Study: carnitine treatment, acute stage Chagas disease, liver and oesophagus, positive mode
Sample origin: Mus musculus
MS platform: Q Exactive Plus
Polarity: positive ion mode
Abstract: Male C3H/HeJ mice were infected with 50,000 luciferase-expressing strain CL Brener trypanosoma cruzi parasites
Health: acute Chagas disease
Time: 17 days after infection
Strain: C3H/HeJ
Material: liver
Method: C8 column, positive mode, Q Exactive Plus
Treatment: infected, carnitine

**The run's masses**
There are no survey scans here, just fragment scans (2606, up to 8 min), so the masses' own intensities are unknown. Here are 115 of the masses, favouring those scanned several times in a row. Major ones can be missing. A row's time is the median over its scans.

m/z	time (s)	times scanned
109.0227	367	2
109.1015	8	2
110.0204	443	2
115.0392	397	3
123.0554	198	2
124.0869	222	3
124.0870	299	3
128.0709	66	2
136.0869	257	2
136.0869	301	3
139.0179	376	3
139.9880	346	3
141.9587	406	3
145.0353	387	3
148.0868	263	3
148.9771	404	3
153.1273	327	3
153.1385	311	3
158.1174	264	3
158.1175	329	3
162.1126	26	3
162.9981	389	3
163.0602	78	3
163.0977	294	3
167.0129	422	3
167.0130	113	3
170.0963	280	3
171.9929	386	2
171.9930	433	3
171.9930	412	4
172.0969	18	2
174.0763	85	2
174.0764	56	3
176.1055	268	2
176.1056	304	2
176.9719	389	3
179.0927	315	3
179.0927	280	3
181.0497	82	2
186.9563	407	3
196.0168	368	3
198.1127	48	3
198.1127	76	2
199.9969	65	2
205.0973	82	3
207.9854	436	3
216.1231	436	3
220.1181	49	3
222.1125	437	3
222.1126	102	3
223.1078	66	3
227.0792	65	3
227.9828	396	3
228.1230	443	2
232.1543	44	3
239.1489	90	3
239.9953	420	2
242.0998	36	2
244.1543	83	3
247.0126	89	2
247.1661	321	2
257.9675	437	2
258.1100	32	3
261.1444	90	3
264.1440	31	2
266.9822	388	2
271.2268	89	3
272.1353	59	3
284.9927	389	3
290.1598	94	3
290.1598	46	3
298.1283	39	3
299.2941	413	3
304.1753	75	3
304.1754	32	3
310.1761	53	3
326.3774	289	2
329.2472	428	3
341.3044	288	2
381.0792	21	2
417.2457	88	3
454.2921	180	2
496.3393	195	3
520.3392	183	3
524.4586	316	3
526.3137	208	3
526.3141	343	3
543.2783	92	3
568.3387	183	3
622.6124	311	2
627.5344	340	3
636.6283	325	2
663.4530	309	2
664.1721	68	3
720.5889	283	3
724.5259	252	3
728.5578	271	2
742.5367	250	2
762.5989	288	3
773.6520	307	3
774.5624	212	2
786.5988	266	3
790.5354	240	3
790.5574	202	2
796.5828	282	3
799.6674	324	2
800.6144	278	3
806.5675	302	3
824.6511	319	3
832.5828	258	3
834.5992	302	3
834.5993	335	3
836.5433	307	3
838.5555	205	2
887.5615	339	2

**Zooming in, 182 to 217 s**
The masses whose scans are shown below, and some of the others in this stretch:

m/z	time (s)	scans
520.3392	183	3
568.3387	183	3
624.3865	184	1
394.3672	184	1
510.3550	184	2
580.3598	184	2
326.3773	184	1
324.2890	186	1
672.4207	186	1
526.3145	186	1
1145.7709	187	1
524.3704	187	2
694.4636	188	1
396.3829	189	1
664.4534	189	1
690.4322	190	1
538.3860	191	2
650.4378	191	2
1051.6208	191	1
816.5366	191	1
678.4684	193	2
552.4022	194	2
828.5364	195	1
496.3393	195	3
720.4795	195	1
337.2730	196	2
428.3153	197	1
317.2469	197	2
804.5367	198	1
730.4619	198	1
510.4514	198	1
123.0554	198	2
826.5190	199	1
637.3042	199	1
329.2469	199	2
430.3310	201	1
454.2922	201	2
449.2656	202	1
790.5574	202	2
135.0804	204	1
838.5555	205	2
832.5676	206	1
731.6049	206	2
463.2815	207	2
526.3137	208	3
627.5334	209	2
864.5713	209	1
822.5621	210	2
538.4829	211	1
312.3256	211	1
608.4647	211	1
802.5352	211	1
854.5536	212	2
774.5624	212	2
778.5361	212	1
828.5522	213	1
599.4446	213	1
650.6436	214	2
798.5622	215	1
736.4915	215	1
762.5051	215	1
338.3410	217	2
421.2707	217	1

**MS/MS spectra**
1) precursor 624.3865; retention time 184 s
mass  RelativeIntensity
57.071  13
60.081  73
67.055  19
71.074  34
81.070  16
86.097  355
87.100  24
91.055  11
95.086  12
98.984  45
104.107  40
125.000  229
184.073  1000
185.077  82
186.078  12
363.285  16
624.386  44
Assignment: A weak lead: PC 22:1;O2, C30H58NO10P, [M+H]+. (p = 0.94).
Annotated peaks: 60.081: C3H10N+; 86.097: C5H12N+; 98.984: H4O4P+; 125.000: C2H6O4P+; 184.073: C5H15NO4P+; 624.386: C30H59NO10P+ precursor

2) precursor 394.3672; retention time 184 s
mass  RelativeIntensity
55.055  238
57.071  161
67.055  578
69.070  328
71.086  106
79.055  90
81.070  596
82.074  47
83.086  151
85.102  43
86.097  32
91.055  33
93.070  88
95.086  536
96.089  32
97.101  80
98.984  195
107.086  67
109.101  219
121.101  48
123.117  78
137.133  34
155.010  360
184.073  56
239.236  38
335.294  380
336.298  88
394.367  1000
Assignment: Ion C25H48NO2+, likely [M]+ of C25H48NO2; structure open. (p = 0.90).
Annotated peaks: 55.055: C4H7+; 57.071: C4H9+; 67.055: C5H7+; 69.070: C5H9+; 71.086: C5H11+; 79.055: C6H7+; 81.070: C6H9+; 83.086: C6H11+; 85.102: C6H13+; 86.097: C5H12N+; 91.055: C7H7+; 93.070: C7H9+; 95.086: C7H11+; 97.101: C7H13+; 107.086: C8H11+; 109.101: C8H13+; 121.101: C9H13+; 123.117: C9H15+; 137.133: C10H17+; 239.236: C16H31O+; 335.294: C22H39O2+ (C3H9N lost); 394.367: C25H48NO2+ precursor

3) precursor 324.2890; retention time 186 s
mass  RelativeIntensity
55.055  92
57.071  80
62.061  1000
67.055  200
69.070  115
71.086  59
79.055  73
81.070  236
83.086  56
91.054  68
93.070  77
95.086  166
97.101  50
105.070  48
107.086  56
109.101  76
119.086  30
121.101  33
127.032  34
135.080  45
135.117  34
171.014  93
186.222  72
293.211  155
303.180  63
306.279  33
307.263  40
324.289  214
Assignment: Lipid NAE 18:2 (C20H37NO2, [M+H]+); chains and positions are not fixed. (p = 0.95).
Annotated peaks: 55.055: C4H7+; 57.071: C4H9+; 62.061: C2H8NO+; 67.055: C5H7+; 69.070: C5H9+; 71.086: C5H11+; 79.055: C6H7+; 81.070: C6H9+; 83.086: C6H11+; 91.054: C7H7+; 93.070: C7H9+; 95.086: C7H11+; 97.101: C7H13+; 105.070: C8H9+; 107.086: C8H11+; 109.101: C8H13+; 135.080: C9H11O+; 186.222: C12H28N+; 324.289: C20H38NO2+ precursor

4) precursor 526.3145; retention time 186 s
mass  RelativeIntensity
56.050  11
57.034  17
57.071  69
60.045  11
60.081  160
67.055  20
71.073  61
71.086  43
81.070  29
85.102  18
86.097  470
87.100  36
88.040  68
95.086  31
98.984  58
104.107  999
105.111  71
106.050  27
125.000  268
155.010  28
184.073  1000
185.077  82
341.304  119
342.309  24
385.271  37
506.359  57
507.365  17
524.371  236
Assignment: A weak lead: PC 16:0;O, C24H48NO9P, [M+H]+. (p = 0.82).
Annotated peaks: 57.071: C4H9+; 60.081: C3H10N+; 71.086: C5H11+; 86.097: C5H12N+; 88.040: C3H6NO2+; 98.984: H4O4P+; 104.107: C5H14NO+; 125.000: C2H6O4P+; 184.073: C5H15NO4P+; 341.304: C21H41O3+

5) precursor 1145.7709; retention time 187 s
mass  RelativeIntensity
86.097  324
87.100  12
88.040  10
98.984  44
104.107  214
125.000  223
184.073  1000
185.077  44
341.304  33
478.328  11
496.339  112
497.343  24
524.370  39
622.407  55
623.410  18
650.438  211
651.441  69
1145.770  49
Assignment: Low-mass fragments fit 104.107 C5H14NO+, 86.097 C5H12N+. No confident formula. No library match.

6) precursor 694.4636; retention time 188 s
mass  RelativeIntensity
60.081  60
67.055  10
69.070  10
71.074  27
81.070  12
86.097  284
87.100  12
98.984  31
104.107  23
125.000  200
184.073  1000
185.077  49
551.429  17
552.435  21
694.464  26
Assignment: Lipid PC 27:1;O2 (C35H69NO10P, [M]+); chains and positions are not fixed. (p = 0.94).
Annotated peaks: 60.081: C3H10N+; 86.097: C5H12N+; 125.000: C2H6O4P+; 184.073: C5H15NO4P+; 694.464: C35H69NO10P+ precursor

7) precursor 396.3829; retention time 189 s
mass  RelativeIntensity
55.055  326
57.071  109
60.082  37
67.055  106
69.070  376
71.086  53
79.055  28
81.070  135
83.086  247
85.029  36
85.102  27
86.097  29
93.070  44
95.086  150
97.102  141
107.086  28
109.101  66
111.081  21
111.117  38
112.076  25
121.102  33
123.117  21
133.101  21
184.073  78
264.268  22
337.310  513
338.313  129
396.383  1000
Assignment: Ion C25H50NO2+, likely [M]+ of C25H50NO2; structure open. (p = 0.92).
Annotated peaks: 55.055: C4H7+; 57.071: C4H9+; 60.082: C3H10N+; 67.055: C5H7+; 69.070: C5H9+; 71.086: C5H11+; 79.055: C6H7+; 81.070: C6H9+; 83.086: C6H11+; 85.029: C4H5O2+; 85.102: C6H13+; 86.097: C5H12N+; 93.070: C7H9+; 95.086: C7H11+; 97.102: C7H13+; 107.086: C8H11+; 109.101: C8H13+; 111.081: C7H11O+; 111.117: C8H15+; 112.076: C6H10NO+; 121.102: C9H13+; 123.117: C9H15+; 133.101: C10H13+; 264.268: C18H34N+; 337.310: C22H41O2+ (C3H9N lost); 396.383: C25H50NO2+ precursor

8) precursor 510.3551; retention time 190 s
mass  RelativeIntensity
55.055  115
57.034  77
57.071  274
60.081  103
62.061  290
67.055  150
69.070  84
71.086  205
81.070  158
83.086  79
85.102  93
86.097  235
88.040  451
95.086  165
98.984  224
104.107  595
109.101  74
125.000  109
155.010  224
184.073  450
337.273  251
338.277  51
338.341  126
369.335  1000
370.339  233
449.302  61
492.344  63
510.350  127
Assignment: Ion formula C25H53NO7P+; adduct and structure open. (p = 0.99). Class: Glycerophospholipids.
Annotated peaks: 55.055: C4H7+; 57.034: C3H5O+; 57.071: C4H9+; 60.081: C3H10N+; 62.061: C2H8NO+; 67.055: C5H7+; 69.070: C5H9+; 71.086: C5H11+; 81.070: C6H9+; 83.086: C6H11+; 85.102: C6H13+; 86.097: C5H12N+; 88.040: C3H6NO2+; 95.086: C7H11+; 98.984: H4O4P+; 104.107: C5H14NO+; 109.101: C8H13+; 125.000: C2H6O4P+; 155.010: C3H8O5P+; 184.073: C5H15NO4P+; 338.341: C22H44NO+; 369.335: C23H45O3+; 449.302: C23H46O6P+ (C2H7NO lost); 492.344: C25H51NO6P+ (H2O lost)

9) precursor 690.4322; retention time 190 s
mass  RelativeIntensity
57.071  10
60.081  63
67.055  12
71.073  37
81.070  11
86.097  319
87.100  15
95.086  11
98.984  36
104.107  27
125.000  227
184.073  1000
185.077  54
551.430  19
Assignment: Ion formula probably C33H66NNaO10P+. This ion alone may not settle the call. (p = 0.80).
Annotated peaks: 60.081: C3H10N+; 86.097: C5H12N+

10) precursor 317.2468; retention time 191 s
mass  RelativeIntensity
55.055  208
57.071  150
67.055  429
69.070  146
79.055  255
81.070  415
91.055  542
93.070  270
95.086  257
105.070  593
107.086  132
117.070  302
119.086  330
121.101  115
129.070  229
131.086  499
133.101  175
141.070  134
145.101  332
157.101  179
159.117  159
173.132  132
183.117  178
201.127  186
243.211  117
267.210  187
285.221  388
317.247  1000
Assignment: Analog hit: FA 20:4;O | [M+H-H2O]+ | delta +14.0157 | +CH2. That gives C21H33O2+. Probably one more CH2 (methylated form or homolog); the site is not known. The scaffold is a hypothesis.
Annotated peaks: 55.055: C4H7+; 57.071: C4H9+; 67.055: C5H7+; 69.070: C5H9+; 79.055: C6H7+; 81.070: C6H9+; 91.055: C7H7+; 93.070: C7H9+; 95.086: C7H11+; 105.070: C8H9+; 107.086: C8H11+; 117.070: C9H9+; 119.086: C9H11+; 121.101: C9H13+; 129.070: C10H9+; 131.086: C10H11+; 133.101: C10H13+; 141.070: C11H9+; 145.101: C11H13+; 157.101: C12H13+; 159.117: C12H15+; 173.132: C13H17+; 201.127: C14H17O+; 243.211: C18H27+ (C3H6O2 lost); 267.210: C20H27+; 285.221: C20H29O+ (CH4O lost); 317.247: C21H33O2+ precursor

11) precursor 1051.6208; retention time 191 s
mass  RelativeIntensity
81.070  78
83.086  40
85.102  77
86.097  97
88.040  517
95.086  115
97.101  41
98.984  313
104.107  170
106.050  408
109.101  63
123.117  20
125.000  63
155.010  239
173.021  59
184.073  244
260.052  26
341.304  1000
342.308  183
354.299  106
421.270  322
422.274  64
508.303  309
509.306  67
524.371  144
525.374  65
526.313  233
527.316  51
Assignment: Comes out with scan 4, and together they fit one molecule, C24H48NO9P, as [M+H]+ there and [2M+H]+ here. The ion is then C48H97N2O18P2+.
Annotated peaks: 81.070: C6H9+; 83.086: C6H11+; 85.102: C6H13+; 86.097: C5H12N+; 88.040: C3H6NO2+; 95.086: C7H11+; 97.101: C7H13+; 98.984: H4O4P+; 104.107: C5H14NO+; 106.050: C3H8NO3+; 109.101: C8H13+; 125.000: C2H6O4P+; 155.010: C3H8O5P+; 173.021: C3H10O6P+; 184.073: C5H15NO4P+; 341.304: C21H41O3+; 354.299: C21H40NO3+

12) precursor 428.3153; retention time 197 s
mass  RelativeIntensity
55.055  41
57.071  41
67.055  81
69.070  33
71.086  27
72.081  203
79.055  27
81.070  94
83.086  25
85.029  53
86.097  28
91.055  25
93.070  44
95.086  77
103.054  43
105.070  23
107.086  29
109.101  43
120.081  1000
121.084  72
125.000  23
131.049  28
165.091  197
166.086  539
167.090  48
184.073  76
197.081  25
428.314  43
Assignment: Ion C27H42NO3+, likely [M+H]+ of C27H41NO3; structure open. (p = 0.93). Class: Carboxylic acids and derivatives.
Annotated peaks: 55.055: C4H7+; 57.071: C4H9+; 67.055: C5H7+; 72.081: C4H10N+; 81.070: C6H9+; 85.029: C4H5O2+; 93.070: C7H9+; 95.086: C7H11+; 103.054: C8H7+; 109.101: C8H13+; 120.081: C8H10N+; 165.091: C10H13O2+; 166.086: C9H12NO2+; 428.314: C27H42NO3+ precursor

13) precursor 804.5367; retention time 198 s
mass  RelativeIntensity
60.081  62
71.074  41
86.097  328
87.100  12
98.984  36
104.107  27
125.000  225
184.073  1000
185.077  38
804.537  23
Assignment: [M+H]+ of C42H78NO11P; a weak lead is CCCCCCCCCCCCCC(=O)OCC(COP(=O)([O-])OCC[N+](C)(C)C)OC(=O)CCCC=CCC1C(O)CC(O)C1C=CC(O)CCCCC or something close to it. (p = 0.52). Class: Glycerophospholipids. This ion alone may not settle the call.
Annotated peaks: 60.081: C3H10N+; 86.097: C5H12N+; 125.000: C2H6O4P+; 184.073: C5H15NO4P+; 804.537: C42H79NO11P+ precursor

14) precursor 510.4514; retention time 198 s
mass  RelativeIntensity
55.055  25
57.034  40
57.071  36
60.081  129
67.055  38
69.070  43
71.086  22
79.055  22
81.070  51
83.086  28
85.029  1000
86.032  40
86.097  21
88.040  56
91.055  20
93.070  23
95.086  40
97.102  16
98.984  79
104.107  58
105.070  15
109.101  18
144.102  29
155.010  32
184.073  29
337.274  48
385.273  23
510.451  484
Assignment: Ion formula C31H60NO4+; adduct and structure open. (p = 0.90). Class: Fatty Acyls.
Annotated peaks: 57.034: C3H5O+; 60.081: C3H10N+; 69.070: C5H9+; 81.070: C6H9+; 85.029: C4H5O2+; 88.040: C3H6NO2+; 95.086: C7H11+; 104.107: C5H14NO+; 337.274: C21H37O3+; 510.451: C31H60NO4+ precursor

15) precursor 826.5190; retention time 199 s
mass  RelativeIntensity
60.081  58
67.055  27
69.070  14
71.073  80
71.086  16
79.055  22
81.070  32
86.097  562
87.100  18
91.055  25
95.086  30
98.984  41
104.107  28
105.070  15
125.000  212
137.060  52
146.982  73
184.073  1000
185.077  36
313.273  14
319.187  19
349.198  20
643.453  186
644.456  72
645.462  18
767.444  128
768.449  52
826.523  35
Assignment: Appears at about the same time as scan 13, and the two masses fit one molecule, C42H78NO11P, as [M+H]+ there and [M+Na]+ here. So this ion is probably C42H78NNaO11P+.
Annotated peaks: 60.081: C3H10N+; 86.097: C5H12N+; 137.060: C8H9O2+; 146.982: C2H5NaO4P+; 826.523: C42H78NNaO11P+ precursor

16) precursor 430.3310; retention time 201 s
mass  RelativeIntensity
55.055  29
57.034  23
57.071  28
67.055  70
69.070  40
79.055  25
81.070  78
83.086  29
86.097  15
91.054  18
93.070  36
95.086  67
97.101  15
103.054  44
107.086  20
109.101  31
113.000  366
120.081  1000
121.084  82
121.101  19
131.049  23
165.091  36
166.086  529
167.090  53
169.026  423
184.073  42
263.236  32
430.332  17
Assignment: Ion C27H44NO3+, likely [M+H]+ of C27H43NO3; structure open. (p = 0.99). Class: Carboxylic acids and derivatives.
Annotated peaks: 67.055: C5H7+; 81.070: C6H9+; 95.086: C7H11+; 103.054: C8H7+; 120.081: C8H10N+; 166.086: C9H12NO2+; 430.332: C27H44NO3+ precursor

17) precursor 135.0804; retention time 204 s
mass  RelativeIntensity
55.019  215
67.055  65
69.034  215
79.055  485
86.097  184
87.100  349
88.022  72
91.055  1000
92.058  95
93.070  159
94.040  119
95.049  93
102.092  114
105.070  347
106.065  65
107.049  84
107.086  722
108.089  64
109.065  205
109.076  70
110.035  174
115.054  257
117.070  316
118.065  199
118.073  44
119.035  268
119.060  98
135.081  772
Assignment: The ion is best explained as C9H11O+.
Annotated peaks: 55.019: C3H3O+ (C6H8 lost); 67.055: C5H7+ (C4H4O lost); 69.034: C4H5O+ (C5H6 lost); 79.055: C6H7+ (C3H4O lost); 91.055: C7H7+ (C2H4O lost); 93.070: C7H9+ (C2H2O lost); 95.049: C6H7O+ (C3H4 lost); 105.070: C8H9+ (CH2O lost); 107.049: C7H7O+ (C2H4 lost); 107.086: C8H11+ (CO lost); 109.065: C7H9O+ (C2H2 lost); 117.070: C9H9+ (H2O lost); 135.081: C9H11O+ precursor

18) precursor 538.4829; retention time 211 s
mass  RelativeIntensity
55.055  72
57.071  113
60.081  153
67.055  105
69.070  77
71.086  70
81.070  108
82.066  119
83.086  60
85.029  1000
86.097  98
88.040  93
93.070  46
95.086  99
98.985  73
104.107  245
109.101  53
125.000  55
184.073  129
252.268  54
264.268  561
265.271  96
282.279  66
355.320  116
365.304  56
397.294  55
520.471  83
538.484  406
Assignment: Ion formula C33H64NO4+; adduct and structure open. (p = 0.99).
Annotated peaks: 55.055: C4H7+; 57.071: C4H9+; 60.081: C3H10N+; 67.055: C5H7+; 69.070: C5H9+; 71.086: C5H11+; 81.070: C6H9+; 82.066: C5H8N+; 83.086: C6H11+; 85.029: C4H5O2+; 86.097: C5H12N+; 88.040: C3H6NO2+; 93.070: C7H9+; 95.086: C7H11+; 104.107: C5H14NO+; 109.101: C8H13+; 252.268: C17H34N+; 264.268: C18H34N+; 282.279: C18H36NO+; 355.320: C22H43O3+; 538.484: C33H64NO4+ precursor

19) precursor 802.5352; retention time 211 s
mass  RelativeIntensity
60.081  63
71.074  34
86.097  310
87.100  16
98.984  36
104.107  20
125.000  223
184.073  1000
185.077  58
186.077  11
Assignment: phosphatidylcholine; PC 38:8; C46H76NO8P; [M+H]+. Only the total of carbons and double bonds is known.
Annotated peaks: 60.081: C3H10N+; 86.097: C5H12N+; 125.000: C2H6O4P+; 184.073: C5H15NO4P+

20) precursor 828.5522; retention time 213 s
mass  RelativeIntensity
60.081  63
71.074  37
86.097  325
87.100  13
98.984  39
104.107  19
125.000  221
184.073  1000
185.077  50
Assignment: Fragments are those of a phosphatidylcholine. Mass fits PC 40:9, C48H78NO8P, as [M+H]+. Only the total of carbons and double bonds is known.
Annotated peaks: 60.081: C3H10N+; 86.097: C5H12N+; 125.000: C2H6O4P+; 184.073: C5H15NO4P+

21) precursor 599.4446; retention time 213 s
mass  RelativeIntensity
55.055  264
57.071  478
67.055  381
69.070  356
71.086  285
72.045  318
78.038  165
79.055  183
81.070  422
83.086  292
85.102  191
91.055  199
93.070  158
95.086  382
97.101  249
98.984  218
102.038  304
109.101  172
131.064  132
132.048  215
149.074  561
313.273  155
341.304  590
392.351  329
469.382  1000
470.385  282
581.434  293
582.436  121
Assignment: Ion C33H63N2O5S+, likely [M+H]+ of C33H62N2O5S; structure open. (p = 0.84). Class: Fatty Acyls.
Ranked candidates for C33H62N2O5S [M+H]+: CCCCCCCCC=CCCCCCCCCCCCC(=O)SCCNC(=O)CCNC(=O)C(O)C(C)(C)CO (in silico) 0.19; other 0.81
Annotated peaks: 55.055: C4H7+; 57.071: C4H9+; 67.055: C5H7+; 69.070: C5H9+; 71.086: C5H11+; 72.045: C3H6NO+; 78.038: C2H8NS+; 79.055: C6H7+; 81.070: C6H9+; 83.086: C6H11+; 85.102: C6H13+; 91.055: C7H7+; 93.070: C7H9+; 95.086: C7H11+; 97.101: C7H13+; 102.038: C4H8NS+; 109.101: C8H13+; 131.064: C5H11N2S+; 132.048: C5H10NOS+; 149.074: C5H13N2OS+; 313.273: C19H37O3+; 341.304: C21H41O3+; 392.351: C25H46NO2+; 581.434: C33H61N2O4S+ (H2O lost)

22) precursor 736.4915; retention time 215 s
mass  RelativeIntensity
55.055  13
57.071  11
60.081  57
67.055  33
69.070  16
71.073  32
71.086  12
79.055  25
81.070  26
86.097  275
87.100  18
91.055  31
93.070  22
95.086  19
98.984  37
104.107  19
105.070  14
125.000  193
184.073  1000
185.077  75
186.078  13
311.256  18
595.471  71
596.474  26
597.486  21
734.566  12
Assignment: Ion formula C41H71NO8P+; adduct and structure open. (p = 0.91). Class: Glycerophospholipids.
Annotated peaks: 60.081: C3H10N+; 86.097: C5H12N+; 125.000: C2H6O4P+; 184.073: C5H15NO4P+

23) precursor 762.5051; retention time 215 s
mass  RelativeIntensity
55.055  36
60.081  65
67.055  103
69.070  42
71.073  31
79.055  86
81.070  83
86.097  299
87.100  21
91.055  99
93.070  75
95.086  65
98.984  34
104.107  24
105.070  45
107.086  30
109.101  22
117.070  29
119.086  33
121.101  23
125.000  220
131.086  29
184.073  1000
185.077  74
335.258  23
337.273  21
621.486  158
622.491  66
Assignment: Ion formula C41H74NNaO8P+; adduct and structure open. (p = 0.94). Class: Glycerophospholipids. This ion alone may not settle the call.
Annotated peaks: 60.081: C3H10N+; 67.055: C5H7+; 69.070: C5H9+; 79.055: C6H7+; 81.070: C6H9+; 86.097: C5H12N+; 91.055: C7H7+; 93.070: C7H9+; 95.086: C7H11+; 105.070: C8H9+; 621.486: C39H66NaO4+

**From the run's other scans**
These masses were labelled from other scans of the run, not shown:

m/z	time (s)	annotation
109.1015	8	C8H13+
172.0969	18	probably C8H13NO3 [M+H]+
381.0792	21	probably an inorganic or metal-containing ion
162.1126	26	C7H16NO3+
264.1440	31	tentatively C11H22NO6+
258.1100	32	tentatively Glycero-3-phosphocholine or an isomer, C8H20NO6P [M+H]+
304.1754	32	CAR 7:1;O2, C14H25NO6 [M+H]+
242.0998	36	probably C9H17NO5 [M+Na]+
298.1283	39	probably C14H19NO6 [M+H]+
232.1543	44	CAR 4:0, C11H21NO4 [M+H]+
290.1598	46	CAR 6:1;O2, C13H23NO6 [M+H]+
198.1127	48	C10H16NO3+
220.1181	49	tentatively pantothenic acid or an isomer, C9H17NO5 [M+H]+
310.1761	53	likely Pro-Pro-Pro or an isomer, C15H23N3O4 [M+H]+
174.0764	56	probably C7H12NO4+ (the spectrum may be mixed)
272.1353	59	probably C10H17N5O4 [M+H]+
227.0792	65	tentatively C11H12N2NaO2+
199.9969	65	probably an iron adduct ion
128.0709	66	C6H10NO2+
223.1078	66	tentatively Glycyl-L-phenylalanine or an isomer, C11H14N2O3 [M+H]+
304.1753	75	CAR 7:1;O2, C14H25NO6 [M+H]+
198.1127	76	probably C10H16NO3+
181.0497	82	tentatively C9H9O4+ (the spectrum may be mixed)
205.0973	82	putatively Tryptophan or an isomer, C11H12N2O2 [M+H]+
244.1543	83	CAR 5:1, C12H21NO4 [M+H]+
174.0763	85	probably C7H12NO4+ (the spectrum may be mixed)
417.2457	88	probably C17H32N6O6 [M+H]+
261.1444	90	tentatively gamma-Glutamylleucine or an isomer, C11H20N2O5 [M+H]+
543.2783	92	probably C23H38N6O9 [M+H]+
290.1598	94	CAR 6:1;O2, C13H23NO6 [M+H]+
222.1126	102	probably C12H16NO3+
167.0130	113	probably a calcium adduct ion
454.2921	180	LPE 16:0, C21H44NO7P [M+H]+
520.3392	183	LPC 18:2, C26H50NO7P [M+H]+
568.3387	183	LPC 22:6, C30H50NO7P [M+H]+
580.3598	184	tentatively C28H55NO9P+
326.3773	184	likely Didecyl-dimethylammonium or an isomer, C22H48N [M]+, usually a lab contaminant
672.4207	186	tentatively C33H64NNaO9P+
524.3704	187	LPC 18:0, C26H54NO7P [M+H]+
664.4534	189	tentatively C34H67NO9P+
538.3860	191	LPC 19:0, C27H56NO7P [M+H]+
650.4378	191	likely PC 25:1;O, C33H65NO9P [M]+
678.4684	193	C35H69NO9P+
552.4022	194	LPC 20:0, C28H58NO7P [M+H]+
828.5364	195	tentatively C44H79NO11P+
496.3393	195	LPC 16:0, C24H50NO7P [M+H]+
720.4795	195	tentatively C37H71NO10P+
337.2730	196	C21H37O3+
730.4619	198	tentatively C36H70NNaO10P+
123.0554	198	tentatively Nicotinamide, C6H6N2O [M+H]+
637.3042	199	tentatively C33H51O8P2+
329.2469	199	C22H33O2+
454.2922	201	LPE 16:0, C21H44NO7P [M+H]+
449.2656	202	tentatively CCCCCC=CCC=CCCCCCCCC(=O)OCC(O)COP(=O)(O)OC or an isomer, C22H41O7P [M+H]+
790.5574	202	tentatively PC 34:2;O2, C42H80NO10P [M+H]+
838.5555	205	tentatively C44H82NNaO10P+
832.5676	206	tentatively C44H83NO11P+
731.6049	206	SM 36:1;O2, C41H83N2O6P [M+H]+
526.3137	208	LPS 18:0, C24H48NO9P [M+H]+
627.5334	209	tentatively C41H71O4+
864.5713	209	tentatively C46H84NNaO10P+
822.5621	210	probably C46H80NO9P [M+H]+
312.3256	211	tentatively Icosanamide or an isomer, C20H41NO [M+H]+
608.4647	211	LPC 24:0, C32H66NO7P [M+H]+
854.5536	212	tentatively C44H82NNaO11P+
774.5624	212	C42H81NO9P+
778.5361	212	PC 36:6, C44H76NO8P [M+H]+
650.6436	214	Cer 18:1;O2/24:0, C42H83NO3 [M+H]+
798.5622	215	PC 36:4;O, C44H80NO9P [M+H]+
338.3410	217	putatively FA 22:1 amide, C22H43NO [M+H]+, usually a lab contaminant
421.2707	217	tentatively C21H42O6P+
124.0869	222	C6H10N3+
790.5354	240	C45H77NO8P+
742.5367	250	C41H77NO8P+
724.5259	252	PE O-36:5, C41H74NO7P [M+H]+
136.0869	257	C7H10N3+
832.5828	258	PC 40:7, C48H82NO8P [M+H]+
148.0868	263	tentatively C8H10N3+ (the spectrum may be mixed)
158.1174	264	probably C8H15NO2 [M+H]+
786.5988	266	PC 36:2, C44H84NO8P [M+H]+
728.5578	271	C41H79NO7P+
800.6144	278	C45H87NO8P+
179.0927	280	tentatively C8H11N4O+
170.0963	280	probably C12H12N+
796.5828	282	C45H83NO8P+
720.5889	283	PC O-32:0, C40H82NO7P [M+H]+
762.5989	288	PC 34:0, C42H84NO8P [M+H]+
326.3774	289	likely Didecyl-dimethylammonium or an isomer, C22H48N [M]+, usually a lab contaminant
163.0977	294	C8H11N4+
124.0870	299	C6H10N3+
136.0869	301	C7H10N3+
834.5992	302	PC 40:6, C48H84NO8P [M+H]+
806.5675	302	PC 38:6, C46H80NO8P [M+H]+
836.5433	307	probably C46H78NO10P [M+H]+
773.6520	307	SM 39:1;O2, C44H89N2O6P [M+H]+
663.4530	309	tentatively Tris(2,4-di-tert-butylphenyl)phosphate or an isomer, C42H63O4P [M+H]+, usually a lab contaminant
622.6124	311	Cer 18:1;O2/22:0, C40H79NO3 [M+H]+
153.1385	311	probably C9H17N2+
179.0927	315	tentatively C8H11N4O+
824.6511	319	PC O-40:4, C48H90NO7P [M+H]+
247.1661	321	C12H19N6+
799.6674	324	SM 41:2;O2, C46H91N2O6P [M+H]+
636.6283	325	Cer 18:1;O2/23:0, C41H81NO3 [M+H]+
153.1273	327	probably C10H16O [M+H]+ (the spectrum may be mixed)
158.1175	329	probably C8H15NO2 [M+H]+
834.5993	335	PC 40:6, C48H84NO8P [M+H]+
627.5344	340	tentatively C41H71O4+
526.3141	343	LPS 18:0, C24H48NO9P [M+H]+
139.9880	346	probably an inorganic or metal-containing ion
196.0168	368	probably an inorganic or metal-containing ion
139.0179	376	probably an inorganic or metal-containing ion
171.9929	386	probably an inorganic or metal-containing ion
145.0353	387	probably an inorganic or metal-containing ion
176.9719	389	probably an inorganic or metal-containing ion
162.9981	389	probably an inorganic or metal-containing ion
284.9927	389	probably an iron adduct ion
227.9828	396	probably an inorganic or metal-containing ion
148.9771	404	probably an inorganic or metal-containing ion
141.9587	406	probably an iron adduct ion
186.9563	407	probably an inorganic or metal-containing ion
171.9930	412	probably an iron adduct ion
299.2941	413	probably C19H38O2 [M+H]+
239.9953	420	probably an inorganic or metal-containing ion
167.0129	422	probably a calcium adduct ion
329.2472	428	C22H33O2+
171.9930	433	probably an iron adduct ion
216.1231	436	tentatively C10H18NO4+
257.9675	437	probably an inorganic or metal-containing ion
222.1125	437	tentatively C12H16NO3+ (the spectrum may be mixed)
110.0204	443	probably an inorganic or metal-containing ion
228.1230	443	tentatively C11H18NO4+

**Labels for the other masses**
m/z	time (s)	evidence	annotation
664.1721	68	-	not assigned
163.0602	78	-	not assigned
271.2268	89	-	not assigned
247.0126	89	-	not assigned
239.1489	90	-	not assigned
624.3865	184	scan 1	tentatively PC 22:1;O2, C30H58NO10P [M+H]+
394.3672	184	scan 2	probably C25H48NO2 [M]+
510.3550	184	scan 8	C25H53NO7P+
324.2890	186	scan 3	NAE 18:2, C20H37NO2 [M+H]+
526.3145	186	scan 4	tentatively PC 16:0;O, C24H48NO9P [M+H]+
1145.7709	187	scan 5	not assigned
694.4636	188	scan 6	PC 27:1;O2, C35H69NO10P [M]+
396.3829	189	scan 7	probably C25H50NO2 [M]+
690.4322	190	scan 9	tentatively C33H66NNaO10P+
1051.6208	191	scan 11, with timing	probably [2M+H]+ of the molecule that gives 526.3145 (tentatively PC 16:0;O)
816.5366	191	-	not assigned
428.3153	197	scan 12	probably C27H41NO3 [M+H]+
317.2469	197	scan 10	C21H33O2+
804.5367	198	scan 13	tentatively CCCCCCCCCCCCCC(=O)OCC(COP(=O)([O-])OCC[N+](C)(C)C)OC(=O)CCCC=CCC1C(O)CC(O)C1C=CC(O)CCCCC or an isomer, C42H78NO11P [M+H]+
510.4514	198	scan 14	C31H60NO4+
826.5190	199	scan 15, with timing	probably [M+Na]+ of the molecule that gives 804.5367 (C42H78NO11P)
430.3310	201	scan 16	probably C27H43NO3 [M+H]+
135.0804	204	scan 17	C9H11O+
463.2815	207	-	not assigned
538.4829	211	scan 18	C33H64NO4+
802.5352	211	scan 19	PC 38:8, C46H76NO8P [M+H]+
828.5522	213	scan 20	PC 40:9, C48H78NO8P [M+H]+
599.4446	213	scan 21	probably C33H62N2O5S [M+H]+
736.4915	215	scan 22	C41H71NO8P+
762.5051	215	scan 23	probably C41H74NNaO8P+
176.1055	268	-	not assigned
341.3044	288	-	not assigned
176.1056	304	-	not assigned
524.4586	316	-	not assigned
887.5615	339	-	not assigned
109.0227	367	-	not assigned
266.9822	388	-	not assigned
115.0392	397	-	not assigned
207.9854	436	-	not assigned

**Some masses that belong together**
- At 186 s, 2 masses probably come from one molecule, tentatively PC 16:0;O (C24H48NO9P): 526.3145 [M+H]+ and 1051.6208 [2M+H]+.
- At 198 s, 2 masses probably come from one molecule, tentatively CCCCCCCCCCCCCC(=O)OCC(COP(=O)([O-])OCC[N+](C)(C)C)OC(=O)CCCC=CCC1C(O)CC(O)C1C=CC(O)CCCCC or an isomer (C42H78NO11P): 804.5367 [M+H]+ and 826.5190 [M+Na]+.